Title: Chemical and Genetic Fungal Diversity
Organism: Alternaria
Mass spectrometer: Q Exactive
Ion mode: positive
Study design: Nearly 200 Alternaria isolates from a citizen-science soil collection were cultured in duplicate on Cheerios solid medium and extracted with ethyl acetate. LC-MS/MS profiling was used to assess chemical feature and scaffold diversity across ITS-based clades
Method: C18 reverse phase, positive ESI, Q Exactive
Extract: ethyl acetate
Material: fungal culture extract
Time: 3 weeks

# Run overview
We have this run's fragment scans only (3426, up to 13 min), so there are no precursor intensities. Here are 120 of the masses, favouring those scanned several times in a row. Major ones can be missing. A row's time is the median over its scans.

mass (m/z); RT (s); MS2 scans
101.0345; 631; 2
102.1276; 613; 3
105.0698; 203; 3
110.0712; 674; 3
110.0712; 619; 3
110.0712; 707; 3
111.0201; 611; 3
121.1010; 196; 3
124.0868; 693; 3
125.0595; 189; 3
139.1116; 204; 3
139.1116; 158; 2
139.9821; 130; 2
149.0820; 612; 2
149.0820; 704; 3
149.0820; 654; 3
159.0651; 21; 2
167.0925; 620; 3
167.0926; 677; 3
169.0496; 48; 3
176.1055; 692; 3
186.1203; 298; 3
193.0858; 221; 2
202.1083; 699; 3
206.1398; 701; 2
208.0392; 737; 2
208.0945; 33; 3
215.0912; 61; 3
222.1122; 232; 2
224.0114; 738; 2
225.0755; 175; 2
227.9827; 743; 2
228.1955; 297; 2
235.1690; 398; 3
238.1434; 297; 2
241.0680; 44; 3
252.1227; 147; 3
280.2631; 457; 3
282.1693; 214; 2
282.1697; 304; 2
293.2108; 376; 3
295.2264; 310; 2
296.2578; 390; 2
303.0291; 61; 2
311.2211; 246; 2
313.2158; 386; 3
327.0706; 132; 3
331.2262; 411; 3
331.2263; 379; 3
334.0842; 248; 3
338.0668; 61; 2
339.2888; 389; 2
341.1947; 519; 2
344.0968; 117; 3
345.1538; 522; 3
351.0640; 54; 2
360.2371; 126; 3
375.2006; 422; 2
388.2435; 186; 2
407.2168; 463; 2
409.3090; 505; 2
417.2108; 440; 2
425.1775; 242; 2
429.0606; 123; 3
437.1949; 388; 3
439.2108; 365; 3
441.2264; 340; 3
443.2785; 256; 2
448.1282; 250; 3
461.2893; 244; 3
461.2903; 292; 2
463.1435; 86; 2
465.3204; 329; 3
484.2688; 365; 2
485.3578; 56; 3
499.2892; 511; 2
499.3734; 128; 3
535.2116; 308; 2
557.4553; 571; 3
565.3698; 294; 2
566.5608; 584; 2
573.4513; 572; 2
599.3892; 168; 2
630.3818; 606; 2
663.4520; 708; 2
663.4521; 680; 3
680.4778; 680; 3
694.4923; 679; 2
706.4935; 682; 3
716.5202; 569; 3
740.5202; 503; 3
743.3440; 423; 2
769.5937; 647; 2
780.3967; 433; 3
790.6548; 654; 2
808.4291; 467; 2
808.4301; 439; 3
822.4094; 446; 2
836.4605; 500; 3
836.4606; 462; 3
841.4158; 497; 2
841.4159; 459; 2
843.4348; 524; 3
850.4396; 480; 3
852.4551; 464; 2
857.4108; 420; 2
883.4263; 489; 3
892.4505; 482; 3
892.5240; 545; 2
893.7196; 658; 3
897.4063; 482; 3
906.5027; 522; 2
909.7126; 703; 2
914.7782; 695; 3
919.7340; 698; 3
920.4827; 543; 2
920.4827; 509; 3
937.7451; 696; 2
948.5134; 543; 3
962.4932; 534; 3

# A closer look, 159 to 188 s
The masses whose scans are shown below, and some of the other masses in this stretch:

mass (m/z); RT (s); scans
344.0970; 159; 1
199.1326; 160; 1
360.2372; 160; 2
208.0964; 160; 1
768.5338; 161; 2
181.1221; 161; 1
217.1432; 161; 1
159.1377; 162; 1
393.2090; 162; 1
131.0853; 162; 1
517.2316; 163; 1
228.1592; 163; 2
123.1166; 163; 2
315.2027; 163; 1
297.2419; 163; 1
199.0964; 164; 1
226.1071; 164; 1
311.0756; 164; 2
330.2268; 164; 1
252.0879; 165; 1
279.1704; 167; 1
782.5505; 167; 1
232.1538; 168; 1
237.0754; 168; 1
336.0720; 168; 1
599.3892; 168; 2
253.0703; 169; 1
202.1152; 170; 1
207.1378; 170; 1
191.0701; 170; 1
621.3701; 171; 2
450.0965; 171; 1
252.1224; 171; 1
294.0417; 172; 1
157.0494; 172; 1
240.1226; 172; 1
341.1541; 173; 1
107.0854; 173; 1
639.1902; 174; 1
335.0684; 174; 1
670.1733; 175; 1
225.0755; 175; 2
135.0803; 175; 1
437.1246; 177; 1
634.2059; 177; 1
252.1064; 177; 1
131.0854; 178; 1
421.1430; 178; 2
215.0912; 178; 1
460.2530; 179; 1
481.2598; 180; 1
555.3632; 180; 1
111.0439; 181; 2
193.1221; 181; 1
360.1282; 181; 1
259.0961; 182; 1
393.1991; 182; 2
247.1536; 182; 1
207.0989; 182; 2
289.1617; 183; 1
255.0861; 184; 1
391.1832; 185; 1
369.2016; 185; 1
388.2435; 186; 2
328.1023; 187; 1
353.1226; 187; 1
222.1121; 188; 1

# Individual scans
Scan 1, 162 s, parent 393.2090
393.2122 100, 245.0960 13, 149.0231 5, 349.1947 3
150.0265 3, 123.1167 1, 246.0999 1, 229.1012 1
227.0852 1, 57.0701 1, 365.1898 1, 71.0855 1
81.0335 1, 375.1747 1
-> Small ions: 123.1167 C9H15+, 81.0335 C5H5O+, 71.0855 C5H11+, 57.0701 C4H9+.

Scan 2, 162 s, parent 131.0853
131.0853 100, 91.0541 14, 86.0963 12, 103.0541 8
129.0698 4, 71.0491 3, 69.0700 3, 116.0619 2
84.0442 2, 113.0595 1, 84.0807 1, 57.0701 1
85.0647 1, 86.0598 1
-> Mass differences fit C2H4 to 103.0541. Small ions: 129.0698 C10H9+, 103.0541 C8H7+, 91.0541 C7H7+. Often a marker: 91.0541 (benzyl or tropylium); isomers are possible.

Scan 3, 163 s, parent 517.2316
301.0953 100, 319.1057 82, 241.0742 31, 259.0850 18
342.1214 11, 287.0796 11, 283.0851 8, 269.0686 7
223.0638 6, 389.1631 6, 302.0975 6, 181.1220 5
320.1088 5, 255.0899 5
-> Tentative formulas, best first: C22H37N4O8S+, score 0.13.

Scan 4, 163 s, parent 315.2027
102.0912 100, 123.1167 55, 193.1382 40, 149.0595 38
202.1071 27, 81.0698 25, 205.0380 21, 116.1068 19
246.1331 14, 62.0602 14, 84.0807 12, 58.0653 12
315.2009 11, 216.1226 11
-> Small ions: 123.1167 C9H15+, 116.1068 C6H14NO+, 102.0912 C5H12NO+, 84.0807 C5H10N+, 81.0698 C6H9+, 62.0602 C2H8NO+, 58.0653 C3H8N+.

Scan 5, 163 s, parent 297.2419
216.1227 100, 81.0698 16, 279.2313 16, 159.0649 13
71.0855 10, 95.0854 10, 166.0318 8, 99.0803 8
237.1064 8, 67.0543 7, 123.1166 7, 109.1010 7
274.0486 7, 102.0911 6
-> Composition C18H33O3+; not identified further. Some main peaks are unassigned, so the spectrum may be mixed.

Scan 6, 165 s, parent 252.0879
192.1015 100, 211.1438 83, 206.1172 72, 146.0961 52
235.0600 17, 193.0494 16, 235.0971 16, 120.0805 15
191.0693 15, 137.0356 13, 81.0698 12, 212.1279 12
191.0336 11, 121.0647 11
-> Small ions: 146.0961 C10H12N+, 121.0647 C8H9O+, 120.0805 C8H10N+, 81.0698 C6H9+. Often a marker: 120.0805 (phenylalanine immonium); isomers are possible.

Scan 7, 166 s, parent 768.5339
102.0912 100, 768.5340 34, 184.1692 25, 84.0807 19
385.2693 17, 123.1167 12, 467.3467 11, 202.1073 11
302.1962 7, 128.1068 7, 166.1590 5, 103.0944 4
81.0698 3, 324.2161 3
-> Small ions: 166.1590 C11H20N+, 128.1068 C7H14NO+, 123.1167 C9H15+, 102.0912 C5H12NO+, 84.0807 C5H10N+. Often a marker: 84.0807 (lysine or pipecolate immonium); isomers are possible.

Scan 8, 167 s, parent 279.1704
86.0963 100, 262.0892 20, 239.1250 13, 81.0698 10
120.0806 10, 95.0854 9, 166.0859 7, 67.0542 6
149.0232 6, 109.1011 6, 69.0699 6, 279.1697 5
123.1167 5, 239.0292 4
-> Likely formula C15H22N2O3 ([M+H]+, ion C15H23N2O3+). Likely class: Carboxylic acids and derivatives.
Peak assignments: 67.0542 C5H7+; 69.0699 C5H9+; 81.0698 C6H9+; 86.0963 C5H12N+; 95.0854 C7H11+; 109.1011 C8H13+; 120.0806 C8H10N+; 123.1167 C9H15+; 149.0232 C8H5O3+; 166.0859 C9H12NO2+; 279.1697 C15H23N2O3+ precursor
Candidates for C15H22N2O3 [M+H]+, with the chance of each: tolycaine, CCN(CC)CC(=O)Nc1c(C)cccc1C(=O)OC, p=0.14; H-Leu-Phe-OH, CC(C)CC(N)C(=O)NC(Cc1ccccc1)C(=O)O, p=0.10; H-Ile-Phe, CCC(C)C(N)C(=O)NC(Cc1ccccc1)C(=O)O, p=0.03; something else, p=0.73

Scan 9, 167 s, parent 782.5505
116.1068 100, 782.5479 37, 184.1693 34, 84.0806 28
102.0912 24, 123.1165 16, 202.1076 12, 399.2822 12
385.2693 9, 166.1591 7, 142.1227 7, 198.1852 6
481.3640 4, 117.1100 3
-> Small ions: 166.1591 C11H20N+, 142.1227 C8H16NO+, 123.1165 C9H15+, 116.1068 C6H14NO+, 102.0912 C5H12NO+, 84.0806 C5H10N+. Often a marker: 84.0806 (lysine or pipecolate immonium); isomers are possible.

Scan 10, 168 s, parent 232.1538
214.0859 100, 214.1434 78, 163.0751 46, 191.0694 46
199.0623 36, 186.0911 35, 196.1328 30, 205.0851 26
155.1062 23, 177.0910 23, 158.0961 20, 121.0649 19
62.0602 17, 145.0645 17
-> Ion formula probably C11H22NO4+.

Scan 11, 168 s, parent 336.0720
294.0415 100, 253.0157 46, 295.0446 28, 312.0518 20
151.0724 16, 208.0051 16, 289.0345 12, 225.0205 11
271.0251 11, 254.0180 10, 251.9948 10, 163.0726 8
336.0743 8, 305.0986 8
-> Likely metal adduct ion.

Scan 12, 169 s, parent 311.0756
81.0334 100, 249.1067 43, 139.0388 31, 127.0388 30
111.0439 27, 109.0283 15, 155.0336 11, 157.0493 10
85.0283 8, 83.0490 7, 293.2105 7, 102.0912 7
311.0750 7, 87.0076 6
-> Likely formula C14H14O8 ([M+H]+, ion C14H15O8+).
Peak assignments: 81.0334 C5H5O+; 83.0490 C5H7O+; 85.0283 C4H5O2+; 87.0076 C3H3O3+; 109.0283 C6H5O2+; 111.0439 C6H7O2+; 127.0388 C6H7O3+; 139.0388 C7H7O3+; 155.0336 C7H7O4+; 157.0493 C7H9O4+; 311.0750 C14H15O8+ precursor

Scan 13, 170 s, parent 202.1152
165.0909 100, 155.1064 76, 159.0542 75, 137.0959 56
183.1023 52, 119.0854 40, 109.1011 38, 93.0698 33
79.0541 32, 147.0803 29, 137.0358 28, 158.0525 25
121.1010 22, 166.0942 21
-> Likely formula C10H16O4 ([M+H]+, ion C10H17O4+). What was isolated is the M+1 isotope of that ion.

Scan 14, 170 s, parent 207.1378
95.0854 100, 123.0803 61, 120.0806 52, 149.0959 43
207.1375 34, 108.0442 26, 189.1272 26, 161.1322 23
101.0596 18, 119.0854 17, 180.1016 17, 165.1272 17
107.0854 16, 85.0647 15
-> Mass differences fit H2O to 189.1272, C2H2O to 165.1272, CH2O2 to 161.1322. Small ions: 165.1272 C11H17O+, 161.1322 C12H17+, 149.0959 C10H13O+, 123.0803 C8H11O+, 119.0854 C9H11+, 107.0854 C8H11+, 101.0596 C5H9O2+, 95.0854 C7H11+, 85.0647 C5H9O+.

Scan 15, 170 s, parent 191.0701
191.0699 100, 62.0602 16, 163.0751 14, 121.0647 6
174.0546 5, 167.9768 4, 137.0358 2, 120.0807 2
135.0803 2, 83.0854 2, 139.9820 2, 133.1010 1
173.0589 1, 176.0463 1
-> Mass differences fit CO to 163.0751. Small ions: 135.0803 C9H11O+, 121.0647 C8H9O+, 62.0602 C2H8NO+.

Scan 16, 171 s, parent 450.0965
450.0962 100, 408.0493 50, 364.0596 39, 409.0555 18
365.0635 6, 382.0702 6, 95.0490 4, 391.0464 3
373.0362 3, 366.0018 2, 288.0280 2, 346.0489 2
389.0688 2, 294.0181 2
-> Mass differences fit C3H6 to 408.0493. Small ions: 95.0490 C6H7O+.

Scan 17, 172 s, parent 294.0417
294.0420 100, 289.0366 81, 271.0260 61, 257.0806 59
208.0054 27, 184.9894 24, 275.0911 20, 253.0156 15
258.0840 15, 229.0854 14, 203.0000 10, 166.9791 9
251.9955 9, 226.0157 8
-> Mass differences fit C3H6 to 251.9955.

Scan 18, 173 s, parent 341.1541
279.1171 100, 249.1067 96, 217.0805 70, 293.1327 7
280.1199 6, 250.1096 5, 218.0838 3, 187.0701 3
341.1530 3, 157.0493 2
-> Likely formula C11H22N6O5 ([M+Na]+, ion C11H22N6NaO5+).
Peak assignments: 217.0805 C6H11N5O4+•; 249.1067 C8H14N6NaO2+ loss of C3H8O3; 279.1171 C9H16N6NaO3+ loss of C2H6O2; 293.1327 C10H18N6NaO3+ loss of CH4O2; 341.1530 C11H22N6NaO5+ precursor
Candidates for C11H22N6O5 [M+Na]+, with the chance of each: COCNc1nc(N(CO)COC)nc(N(CO)COC)n1, p=0.20; COCN(CO)c1nc(NCO)nc(N(COC)COC)n1, p=0.17; something else, p=0.63

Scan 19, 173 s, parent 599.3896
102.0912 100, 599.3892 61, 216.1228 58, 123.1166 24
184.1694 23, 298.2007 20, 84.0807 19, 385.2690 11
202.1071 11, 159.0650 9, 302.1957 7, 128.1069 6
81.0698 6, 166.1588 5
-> Tentative formulas, best first: C31H55N2O9+, score 0.64. Assuming C31H55N2O9+: fragment formulas: 385.2690 C20H37N2O5+, 302.1957 C15H28NO5+, 298.2007 C16H28NO4+, 216.1228 C10H18NO4+, 202.1071 C9H16NO4+, 184.1694 C11H22NO+, 166.1588 C11H20N+, 159.0650 C7H11O4+, 128.1069 C7H14NO+, 123.1166 C9H15+, 102.0912 C5H12NO+, 84.0807 C5H10N+, 81.0698 C6H9+.

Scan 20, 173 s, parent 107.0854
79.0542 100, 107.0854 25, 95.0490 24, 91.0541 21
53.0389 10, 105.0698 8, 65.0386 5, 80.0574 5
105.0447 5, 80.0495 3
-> Ion formula probably C8H11+.
Peak assignments: 53.0389 C4H5+ loss of C4H6; 65.0386 C5H5+ loss of C3H6; 79.0542 C6H7+ loss of C2H4; 91.0541 C7H7+ loss of CH4; 107.0854 C8H11+ precursor

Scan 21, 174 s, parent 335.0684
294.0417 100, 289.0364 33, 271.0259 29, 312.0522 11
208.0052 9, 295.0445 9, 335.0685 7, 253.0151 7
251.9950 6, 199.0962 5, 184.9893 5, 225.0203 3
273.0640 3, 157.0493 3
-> Reads as iron adduct ion (FeC14H19N2O4+).

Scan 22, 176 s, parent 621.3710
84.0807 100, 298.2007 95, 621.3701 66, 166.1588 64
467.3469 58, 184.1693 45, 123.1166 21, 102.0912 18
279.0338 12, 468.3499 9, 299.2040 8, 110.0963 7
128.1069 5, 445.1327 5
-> Small ions: 166.1588 C11H20N+, 128.1069 C7H14NO+, 123.1166 C9H15+, 110.0963 C7H12N+, 102.0912 C5H12NO+, 84.0807 C5H10N+. Often a marker: 84.0807 (lysine or pipecolate immonium); isomers are possible.

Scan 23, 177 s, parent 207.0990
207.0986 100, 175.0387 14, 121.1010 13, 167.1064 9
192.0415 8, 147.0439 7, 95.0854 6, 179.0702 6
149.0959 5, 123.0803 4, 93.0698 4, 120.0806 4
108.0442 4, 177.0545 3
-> Small ions: 123.0803 C8H11O+, 121.1010 C9H13+, 95.0854 C7H11+, 93.0698 C7H9+.

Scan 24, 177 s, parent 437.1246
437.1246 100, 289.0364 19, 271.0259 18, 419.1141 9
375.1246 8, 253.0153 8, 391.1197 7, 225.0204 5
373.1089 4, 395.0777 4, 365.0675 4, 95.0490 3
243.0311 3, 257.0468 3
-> Mass differences fit H2O to 419.1141, C3H6 to 395.0777, CH2O2 to 391.1197, CH2O2 + H2O to 373.1089. Small ions: 95.0490 C6H7O+. Tentative formulas, best first: C25H17N4O4+, score 0.16.

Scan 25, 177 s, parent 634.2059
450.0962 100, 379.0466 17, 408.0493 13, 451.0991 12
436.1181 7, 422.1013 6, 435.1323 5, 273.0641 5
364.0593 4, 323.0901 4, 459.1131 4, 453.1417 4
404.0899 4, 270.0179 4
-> Tentative formulas, best first: C29H36N3O11S+, score 0.15.

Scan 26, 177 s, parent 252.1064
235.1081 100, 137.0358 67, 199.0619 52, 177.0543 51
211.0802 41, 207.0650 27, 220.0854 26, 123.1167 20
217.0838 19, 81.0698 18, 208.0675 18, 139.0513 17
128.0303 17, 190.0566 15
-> Small ions: 123.1167 C9H15+, 81.0698 C6H9+.

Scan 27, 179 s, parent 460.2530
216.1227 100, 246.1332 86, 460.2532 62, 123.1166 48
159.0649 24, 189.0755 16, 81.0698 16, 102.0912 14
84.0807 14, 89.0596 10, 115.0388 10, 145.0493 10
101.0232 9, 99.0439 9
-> Likely formula C22H37NO9 ([M+H]+, ion C22H38NO9+).
Peak assignments: 81.0698 C6H9+; 84.0807 C5H10N+; 89.0596 C4H9O2+; 99.0439 C5H7O2+; 101.0232 C4H5O3+; 102.0912 C5H12NO+; 115.0388 C5H7O3+; 123.1166 C9H15+; 145.0493 C6H9O4+; 159.0649 C7H11O4+; 189.0755 C8H13O5+; 216.1227 C10H18NO4+; 246.1332 C11H20NO5+; 460.2532 C22H38NO9+ precursor
Candidates for C22H37NO9 [M+H]+, with the chance of each: COC(=O)CCC(=O)OC1CC(C)(C)N(CCOC(=O)CCC(=O)OCCO)C(C)(C)C1 (in silico), p=0.20; something else, p=0.80

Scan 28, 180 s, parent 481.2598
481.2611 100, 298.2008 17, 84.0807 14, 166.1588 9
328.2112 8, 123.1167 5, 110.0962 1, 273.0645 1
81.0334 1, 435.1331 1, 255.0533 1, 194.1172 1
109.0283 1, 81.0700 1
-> Small ions: 166.1588 C11H20N+, 123.1167 C9H15+, 110.0962 C7H12N+, 84.0807 C5H10N+, 81.0334 C5H5O+. Often a marker: 84.0807 (lysine or pipecolate immonium); isomers are possible.

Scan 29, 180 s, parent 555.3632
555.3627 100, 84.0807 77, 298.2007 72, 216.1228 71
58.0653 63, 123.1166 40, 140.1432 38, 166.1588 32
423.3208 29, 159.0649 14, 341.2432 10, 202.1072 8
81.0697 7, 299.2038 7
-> Likely formula C29H50N2O8 ([M+H]+, ion C29H51N2O8+).
Peak assignments: 58.0653 C3H8N+; 81.0697 C6H9+; 84.0807 C5H10N+; 123.1166 C9H15+; 140.1432 C9H18N+; 159.0649 C7H11O4+; 166.1588 C11H20N+; 202.1072 C9H16NO4+; 216.1228 C10H18NO4+; 298.2007 C16H28NO4+; 341.2432 C18H33N2O4+; 423.3208 C24H43N2O4+; 555.3627 C29H51N2O8+ precursor

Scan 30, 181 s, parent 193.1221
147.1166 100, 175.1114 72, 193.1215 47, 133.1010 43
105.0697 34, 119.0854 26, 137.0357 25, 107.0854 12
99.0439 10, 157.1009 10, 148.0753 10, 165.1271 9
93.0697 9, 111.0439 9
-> Composition C12H17O2+; not identified further.
Peak assignments: 93.0697 C7H9+; 99.0439 C5H7O2+ loss of C7H10; 105.0697 C8H9+ loss of C4H8O2; 107.0854 C8H11+ loss of C4H6O2; 111.0439 C6H7O2+ loss of C6H10; 119.0854 C9H11+ loss of C3H6O2; 133.1010 C10H13+ loss of C2H4O2; 147.1166 C11H15+ loss of CH2O2; 157.1009 C12H13+ loss of 2 H2O; 165.1271 C11H17O+ loss of CO; 175.1114 C12H15O+ loss of H2O; 193.1215 C12H17O2+ precursor

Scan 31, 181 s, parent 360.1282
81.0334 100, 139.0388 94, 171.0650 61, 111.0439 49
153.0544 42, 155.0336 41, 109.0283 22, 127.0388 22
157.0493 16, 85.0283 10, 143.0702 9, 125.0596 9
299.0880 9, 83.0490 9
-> Likely formula C15H18O9 ([M+NH4]+, ion C15H22NO9+).
Peak assignments: 81.0334 C5H5O+; 83.0490 C5H7O+; 85.0283 C4H5O2+; 109.0283 C6H5O2+; 111.0439 C6H7O2+; 125.0596 C7H9O2+; 127.0388 C6H7O3+; 139.0388 C7H7O3+; 143.0702 C7H11O3+; 153.0544 C8H9O3+; 155.0336 C7H7O4+; 157.0493 C7H9O4+; 171.0650 C8H11O4+

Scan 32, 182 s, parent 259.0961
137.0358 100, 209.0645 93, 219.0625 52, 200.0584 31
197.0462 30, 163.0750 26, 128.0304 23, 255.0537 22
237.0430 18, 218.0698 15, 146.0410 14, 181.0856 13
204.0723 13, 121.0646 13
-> Composition C15H15O4+; not identified further. A better scan would help confirm this. Some main peaks are unassigned, so the spectrum may be mixed.

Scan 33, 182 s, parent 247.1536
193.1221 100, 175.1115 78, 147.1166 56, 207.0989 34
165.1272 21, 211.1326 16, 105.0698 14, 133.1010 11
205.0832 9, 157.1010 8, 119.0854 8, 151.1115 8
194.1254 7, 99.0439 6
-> Likely formula C12H22O5 ([M+H]+, ion C12H23O5+).
Peak assignments: 99.0439 C5H7O2+; 105.0698 C8H9+; 119.0854 C9H11+; 133.1010 C10H13+; 147.1166 C11H15+; 151.1115 C10H15O+; 157.1010 C12H13+; 165.1272 C11H17O+; 175.1115 C12H15O+; 193.1221 C12H17O2+ loss of 3 H2O; 211.1326 C12H19O3+ loss of 2 H2O
Candidates for C12H22O5 [M+H]+, with the chance of each: 6-hydroxydodecanedioic acid, O=C(O)CCCCCC(O)CCCCC(=O)O, p=0.12; 5-hydroxydodecanedioic acid, O=C(O)CCCCCCC(O)CCCC(=O)O, p=0.07; something else, p=0.81

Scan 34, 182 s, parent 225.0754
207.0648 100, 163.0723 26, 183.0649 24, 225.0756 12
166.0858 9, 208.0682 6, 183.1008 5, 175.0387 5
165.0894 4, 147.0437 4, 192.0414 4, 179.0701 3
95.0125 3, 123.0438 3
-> [M+H]+ of C11H12O5; a weak lead is Sinapic acid, COc1cc(C=CC(=O)O)cc(OC)c1O or something close to it.
Peak assignments: 175.0387 C10H7O3+; 183.0649 C9H11O4+ loss of C2H2O; 207.0648 C11H11O4+ loss of H2O; 225.0756 C11H13O5+ precursor
Candidates for C11H12O5 [M+H]+, with the chance of each: Sinapic acid, COc1cc(C=CC(=O)O)cc(OC)c1O, p=0.13; 3-(4-hydroxy-2,5-dimethoxyphenyl)prop-2-enoic acid, COc1cc(C=CC(=O)O)c(OC)cc1O, p=0.08; 3-(3-hydroxy-4,5-dimethoxyphenyl)prop-2-enoic acid, COc1cc(C=CC(=O)O)cc(O)c1OC, p=0.06; Erinaceolactone F, COc1cc2c(c(O)c1CCO)COC2=O, p=0.03; something else, p=0.70

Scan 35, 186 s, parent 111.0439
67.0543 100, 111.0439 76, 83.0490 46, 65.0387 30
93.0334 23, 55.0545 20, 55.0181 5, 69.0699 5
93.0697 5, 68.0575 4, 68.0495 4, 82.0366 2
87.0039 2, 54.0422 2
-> Composition C6H7O2+; not identified further.
Peak assignments: 55.0181 C3H3O+ loss of C3H4O; 55.0545 C4H7+ loss of C2O2; 65.0387 C5H5+ loss of CH2O2; 67.0543 C5H7+ loss of CO2; 83.0490 C5H7O+ loss of CO; 93.0334 C6H5O+ loss of H2O; 111.0439 C6H7O2+ precursor

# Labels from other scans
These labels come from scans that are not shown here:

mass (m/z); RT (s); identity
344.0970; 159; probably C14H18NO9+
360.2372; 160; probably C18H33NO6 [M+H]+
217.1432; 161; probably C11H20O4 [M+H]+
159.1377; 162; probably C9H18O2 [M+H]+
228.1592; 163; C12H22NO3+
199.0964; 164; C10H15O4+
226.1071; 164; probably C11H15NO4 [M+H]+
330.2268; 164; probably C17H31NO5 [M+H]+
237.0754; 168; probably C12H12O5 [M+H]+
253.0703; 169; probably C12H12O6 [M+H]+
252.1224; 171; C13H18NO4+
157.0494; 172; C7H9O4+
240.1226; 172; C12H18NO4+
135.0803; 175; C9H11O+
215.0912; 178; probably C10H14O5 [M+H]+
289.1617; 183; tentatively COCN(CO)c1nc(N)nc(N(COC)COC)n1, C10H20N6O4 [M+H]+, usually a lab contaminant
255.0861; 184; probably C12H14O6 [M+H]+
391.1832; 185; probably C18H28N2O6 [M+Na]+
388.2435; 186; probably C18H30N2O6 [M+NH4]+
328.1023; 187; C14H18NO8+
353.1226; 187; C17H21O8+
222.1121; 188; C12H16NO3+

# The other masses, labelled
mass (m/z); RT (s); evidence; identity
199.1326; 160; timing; probably [M+H-H2O]+ of the molecule that gives 217.1432 (C11H20O4)
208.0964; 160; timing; probably [M+H-H2O]+ of the molecule that gives 226.1071 (C11H15NO4)
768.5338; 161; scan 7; unknown
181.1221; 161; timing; probably [M+H-2H2O]+ of the molecule that gives 217.1432 (C11H20O4)
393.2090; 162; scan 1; unknown
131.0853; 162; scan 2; unknown
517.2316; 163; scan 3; unknown
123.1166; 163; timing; probably [M+H-2H2O]+ of the molecule that gives 159.1377 (C9H18O2)
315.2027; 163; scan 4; unknown
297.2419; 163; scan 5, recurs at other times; probably C18H33O3+ (the spectrum may be mixed) (perhaps background, or a peak's tail)
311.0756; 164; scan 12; probably C14H14O8 [M+H]+
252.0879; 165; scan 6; unknown
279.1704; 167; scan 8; probably C15H22N2O3 [M+H]+
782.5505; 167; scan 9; unknown
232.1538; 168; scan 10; tentatively C11H22NO4+
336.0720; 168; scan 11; probably a metal adduct ion
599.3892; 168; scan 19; unknown
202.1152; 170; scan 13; perhaps an isotope peak of C10H17O4+
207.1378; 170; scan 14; unknown
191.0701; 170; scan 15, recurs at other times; unknown (perhaps background, or a peak's tail)
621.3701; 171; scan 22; unknown
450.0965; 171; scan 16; unknown
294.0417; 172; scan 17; unknown
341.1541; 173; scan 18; probably C11H22N6O5 [M+Na]+
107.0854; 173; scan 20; tentatively C8H11+
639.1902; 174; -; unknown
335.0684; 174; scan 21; probably an iron adduct ion
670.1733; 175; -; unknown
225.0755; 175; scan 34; tentatively Sinapic acid or an isomer, C11H12O5 [M+H]+
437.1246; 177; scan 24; unknown
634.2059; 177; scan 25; unknown
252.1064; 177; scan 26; unknown
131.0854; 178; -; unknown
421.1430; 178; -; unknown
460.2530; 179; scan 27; probably C22H37NO9 [M+H]+
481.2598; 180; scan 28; unknown
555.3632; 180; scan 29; probably C29H50N2O8 [M+H]+
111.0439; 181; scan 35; C6H7O2+
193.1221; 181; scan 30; C12H17O2+
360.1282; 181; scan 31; probably C15H18O9 [M+NH4]+
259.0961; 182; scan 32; probably C15H15O4+ (the spectrum may be mixed)
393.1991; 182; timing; probably [M+Na]+ of the molecule that gives 388.2435 (C18H30N2O6)
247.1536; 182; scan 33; probably C12H22O5 [M+H]+
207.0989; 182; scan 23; unknown
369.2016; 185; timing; probably [M+H]+ of the molecule that gives 391.1832 (C18H28N2O6)

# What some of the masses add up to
- At 161 s, 3 masses probably come from one molecule, C11H20O4: 217.1432 [M+H]+, 199.1326 [M+H-H2O]+ and 181.1221 [M+H-2H2O]+.
- At 162 s, 2 masses probably come from one molecule, C9H18O2: 159.1377 [M+H]+ and 123.1166 [M+H-2H2O]+.
- At 164 s, 2 masses probably come from one molecule, C11H15NO4: 226.1071 [M+H]+ and 208.0964 [M+H-H2O]+.
- At 185 s, 2 masses probably come from one molecule, C18H28N2O6: 391.1832 [M+Na]+ and 369.2016 [M+H]+.
- At 186 s, 2 masses probably come from one molecule, C18H30N2O6: 388.2435 [M+NH4]+ and 393.1991 [M+Na]+.